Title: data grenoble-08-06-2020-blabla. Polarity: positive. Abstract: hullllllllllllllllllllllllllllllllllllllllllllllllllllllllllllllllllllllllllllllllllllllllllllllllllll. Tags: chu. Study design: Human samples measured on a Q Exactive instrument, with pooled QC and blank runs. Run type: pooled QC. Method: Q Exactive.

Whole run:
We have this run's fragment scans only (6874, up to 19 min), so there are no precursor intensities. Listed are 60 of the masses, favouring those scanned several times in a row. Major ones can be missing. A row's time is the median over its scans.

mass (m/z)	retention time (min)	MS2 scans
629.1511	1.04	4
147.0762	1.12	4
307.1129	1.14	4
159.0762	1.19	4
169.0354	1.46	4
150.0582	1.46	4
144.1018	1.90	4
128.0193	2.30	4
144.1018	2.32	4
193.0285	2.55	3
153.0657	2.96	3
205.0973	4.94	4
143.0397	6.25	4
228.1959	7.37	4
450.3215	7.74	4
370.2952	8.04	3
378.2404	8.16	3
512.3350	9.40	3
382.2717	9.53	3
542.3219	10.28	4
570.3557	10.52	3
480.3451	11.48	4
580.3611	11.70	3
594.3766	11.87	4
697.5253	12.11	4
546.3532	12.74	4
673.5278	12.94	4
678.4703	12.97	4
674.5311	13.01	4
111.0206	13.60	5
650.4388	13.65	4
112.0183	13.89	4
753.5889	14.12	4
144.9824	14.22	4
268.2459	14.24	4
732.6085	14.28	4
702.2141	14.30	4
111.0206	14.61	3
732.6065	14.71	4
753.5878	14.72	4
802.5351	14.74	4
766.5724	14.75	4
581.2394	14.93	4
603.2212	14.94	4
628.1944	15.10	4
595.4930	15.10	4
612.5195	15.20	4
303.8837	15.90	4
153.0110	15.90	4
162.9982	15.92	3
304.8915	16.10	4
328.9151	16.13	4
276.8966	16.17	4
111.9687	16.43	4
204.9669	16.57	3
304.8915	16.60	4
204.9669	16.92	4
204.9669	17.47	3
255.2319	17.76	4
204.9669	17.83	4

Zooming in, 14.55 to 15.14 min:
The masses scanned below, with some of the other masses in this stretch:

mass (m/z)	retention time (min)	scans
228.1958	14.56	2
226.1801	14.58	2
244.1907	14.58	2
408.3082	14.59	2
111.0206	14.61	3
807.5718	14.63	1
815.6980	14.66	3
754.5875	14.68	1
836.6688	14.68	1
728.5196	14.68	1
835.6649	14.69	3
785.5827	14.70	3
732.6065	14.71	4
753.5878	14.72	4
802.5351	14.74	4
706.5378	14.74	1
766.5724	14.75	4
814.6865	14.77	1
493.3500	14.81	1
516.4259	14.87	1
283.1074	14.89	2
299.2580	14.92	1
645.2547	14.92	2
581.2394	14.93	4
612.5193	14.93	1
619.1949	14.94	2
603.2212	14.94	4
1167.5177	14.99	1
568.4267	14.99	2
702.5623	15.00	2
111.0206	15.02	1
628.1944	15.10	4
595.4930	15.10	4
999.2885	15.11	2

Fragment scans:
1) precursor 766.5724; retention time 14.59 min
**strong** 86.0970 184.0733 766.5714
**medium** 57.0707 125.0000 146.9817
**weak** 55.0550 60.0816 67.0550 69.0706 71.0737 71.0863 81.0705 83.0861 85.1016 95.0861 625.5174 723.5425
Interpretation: By mass alone: 95.0861 C7H11+, 86.0970 C5H12N+, 81.0705 C6H9+, 71.0863 C5H11+, 67.0550 C5H7+, 60.0816 C3H10N+.

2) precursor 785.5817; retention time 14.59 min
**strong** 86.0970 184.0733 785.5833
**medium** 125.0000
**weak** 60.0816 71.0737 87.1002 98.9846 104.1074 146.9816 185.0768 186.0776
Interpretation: By mass alone: 86.0970 C5H12N+, 60.0816 C3H10N+.

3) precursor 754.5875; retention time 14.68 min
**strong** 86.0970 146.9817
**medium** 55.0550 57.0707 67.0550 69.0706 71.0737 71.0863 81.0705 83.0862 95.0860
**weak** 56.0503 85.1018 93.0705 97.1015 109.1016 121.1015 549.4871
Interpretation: By mass alone: 121.1015 C9H13+, 109.1016 C8H13+, 97.1015 C7H13+, 95.0860 C7H11+, 93.0705 C7H9+, 86.0970 C5H12N+, 85.1018 C6H13+, 83.0862 C6H11+, 81.0705 C6H9+, 71.0863 C5H11+, 69.0706 C5H9+, 67.0550 C5H7+.

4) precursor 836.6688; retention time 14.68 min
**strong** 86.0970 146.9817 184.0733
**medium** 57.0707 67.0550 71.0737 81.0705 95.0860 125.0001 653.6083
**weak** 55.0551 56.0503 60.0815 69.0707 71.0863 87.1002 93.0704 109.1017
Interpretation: Likely the lipid SM 42:2;O2 (C47H93N2O6P, [M+Na]+). The selected precursor is its M+1 isotope peak. Confidence 0.71.

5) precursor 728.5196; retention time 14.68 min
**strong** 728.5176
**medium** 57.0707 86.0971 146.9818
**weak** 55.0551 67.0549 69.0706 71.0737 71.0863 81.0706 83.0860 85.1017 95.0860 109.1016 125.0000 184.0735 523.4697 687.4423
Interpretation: By mass alone: 109.1016 C8H13+, 95.0860 C7H11+, 86.0971 C5H12N+, 85.1017 C6H13+, 83.0860 C6H11+, 81.0706 C6H9+, 71.0863 C5H11+, 69.0706 C5H9+, 67.0549 C5H7+.

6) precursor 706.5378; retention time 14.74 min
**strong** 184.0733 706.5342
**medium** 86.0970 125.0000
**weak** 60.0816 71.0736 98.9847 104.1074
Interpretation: phosphatidylcholine; PC 30:0; C38H76NO8P; [M+H]+.
Peaks:
- m/z 60.0816 C3H10N+
- m/z 86.0970 C5H12N+
- m/z 125.0000 C2H6O4P+
- m/z 184.0733 C5H15NO4P+
- m/z 706.5342 precursor

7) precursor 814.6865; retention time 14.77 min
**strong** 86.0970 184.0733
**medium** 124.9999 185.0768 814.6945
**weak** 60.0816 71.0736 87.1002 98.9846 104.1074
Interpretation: [M+H]+ of SM 42:2;O2, C47H93N2O6P. The selected precursor is its M+1 isotope peak. Confidence 0.93.

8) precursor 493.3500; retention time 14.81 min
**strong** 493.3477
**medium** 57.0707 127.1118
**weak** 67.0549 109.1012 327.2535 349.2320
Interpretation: By mass alone: 127.1118 C8H15O+, 109.1012 C8H13+, 67.0549 C5H7+.

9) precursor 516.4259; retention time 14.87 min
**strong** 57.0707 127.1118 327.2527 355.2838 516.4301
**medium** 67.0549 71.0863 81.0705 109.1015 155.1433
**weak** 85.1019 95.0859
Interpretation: Composition C29H58NO6+; not identified further. Confidence 1.00.
Peaks:
- m/z 57.0707 C4H9+
- m/z 67.0549 C5H7+
- m/z 71.0863 C5H11+
- m/z 81.0705 C6H9+
- m/z 85.1019 C6H13+
- m/z 95.0859 C7H11+
- m/z 109.1015 C8H13+
- m/z 127.1118 C8H15O+
- m/z 155.1433 C10H19O+
- m/z 516.4301 precursor

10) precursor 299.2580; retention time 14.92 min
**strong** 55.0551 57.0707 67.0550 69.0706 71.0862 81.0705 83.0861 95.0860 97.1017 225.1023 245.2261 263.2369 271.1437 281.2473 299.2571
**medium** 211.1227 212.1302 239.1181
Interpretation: C18H35O3+; most likely C18H34O3 as [M+H]+. No structure assigned. Confidence 0.81.
Peaks:
- m/z 55.0551 C4H7+
- m/z 57.0707 C4H9+
- m/z 67.0550 C5H7+
- m/z 69.0706 C5H9+
- m/z 71.0862 C5H11+
- m/z 81.0705 C6H9+
- m/z 83.0861 C6H11+
- m/z 95.0860 C7H11+
- m/z 97.1017 C7H13+
- m/z 299.2571 precursor

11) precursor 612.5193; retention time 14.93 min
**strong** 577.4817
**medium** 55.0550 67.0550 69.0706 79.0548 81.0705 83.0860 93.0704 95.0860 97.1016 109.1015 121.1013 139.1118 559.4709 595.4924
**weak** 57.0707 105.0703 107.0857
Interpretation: Ion formula probably C36H70NO6+. Confidence 0.65.
Peaks:
- m/z 55.0550 C4H7+
- m/z 57.0707 C4H9+
- m/z 67.0550 C5H7+
- m/z 69.0706 C5H9+
- m/z 79.0548 C6H7+
- m/z 81.0705 C6H9+
- m/z 83.0860 C6H11+
- m/z 93.0704 C7H9+
- m/z 95.0860 C7H11+
- m/z 97.1016 C7H13+
- m/z 105.0703 C8H9+
- m/z 107.0857 C8H11+
- m/z 109.1015 C8H13+
- m/z 121.1013 C9H13+
- m/z 139.1118 C9H15O+

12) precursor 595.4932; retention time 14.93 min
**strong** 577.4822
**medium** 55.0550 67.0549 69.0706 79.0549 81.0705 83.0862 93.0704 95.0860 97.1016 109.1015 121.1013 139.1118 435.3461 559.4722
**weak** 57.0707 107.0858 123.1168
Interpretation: Ion formula probably C36H67O6+. Confidence 0.88.
Peaks:
- m/z 55.0550 C4H7+
- m/z 57.0707 C4H9+
- m/z 67.0549 C5H7+
- m/z 69.0706 C5H9+
- m/z 79.0549 C6H7+
- m/z 81.0705 C6H9+
- m/z 83.0862 C6H11+
- m/z 93.0704 C7H9+
- m/z 95.0860 C7H11+
- m/z 97.1016 C7H13+
- m/z 107.0858 C8H11+
- m/z 109.1015 C8H13+
- m/z 121.1013 C9H13+
- m/z 123.1168 C9H15+
- m/z 139.1118 C9H15O+
- m/z 559.4722 C36H63O4+ (loss of 2 H2O)

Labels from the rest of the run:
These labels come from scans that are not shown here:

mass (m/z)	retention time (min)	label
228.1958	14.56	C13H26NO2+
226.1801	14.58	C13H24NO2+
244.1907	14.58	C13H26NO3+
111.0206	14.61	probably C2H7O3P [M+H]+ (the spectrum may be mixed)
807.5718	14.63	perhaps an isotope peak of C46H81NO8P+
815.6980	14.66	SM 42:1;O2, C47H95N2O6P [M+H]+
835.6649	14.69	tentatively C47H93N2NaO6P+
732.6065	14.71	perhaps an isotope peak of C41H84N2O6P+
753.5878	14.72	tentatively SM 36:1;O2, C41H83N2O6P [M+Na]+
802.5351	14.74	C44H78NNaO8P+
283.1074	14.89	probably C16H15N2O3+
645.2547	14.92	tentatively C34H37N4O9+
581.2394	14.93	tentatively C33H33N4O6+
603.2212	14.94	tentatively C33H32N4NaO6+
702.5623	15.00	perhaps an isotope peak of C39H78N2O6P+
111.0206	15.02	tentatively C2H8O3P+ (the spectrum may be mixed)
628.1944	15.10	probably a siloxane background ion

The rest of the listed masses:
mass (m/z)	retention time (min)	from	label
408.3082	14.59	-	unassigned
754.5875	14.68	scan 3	unassigned
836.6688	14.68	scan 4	perhaps an isotope peak of C47H93N2NaO6P+
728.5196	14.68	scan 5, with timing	probably [M+Na]+ of the molecule that gives 706.5378 (PC 30:0)
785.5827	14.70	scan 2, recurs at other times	unassigned (perhaps background, or a peak's tail)
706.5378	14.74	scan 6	PC 30:0, C38H76NO8P [M+H]+
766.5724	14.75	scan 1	unassigned
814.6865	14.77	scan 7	perhaps an isotope peak of C47H94N2O6P+
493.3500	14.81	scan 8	unassigned
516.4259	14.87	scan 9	C29H58NO6+
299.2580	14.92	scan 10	probably C18H34O3 [M+H]+
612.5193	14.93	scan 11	tentatively C36H70NO6+
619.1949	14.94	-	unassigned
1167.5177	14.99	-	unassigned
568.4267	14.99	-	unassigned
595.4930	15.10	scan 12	tentatively C36H67O6+
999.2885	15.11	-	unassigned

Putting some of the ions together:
- At 14.74 min, 2 masses probably come from one molecule, PC 30:0 (C38H76NO8P): 706.5378 [M+H]+ and 728.5196 [M+Na]+.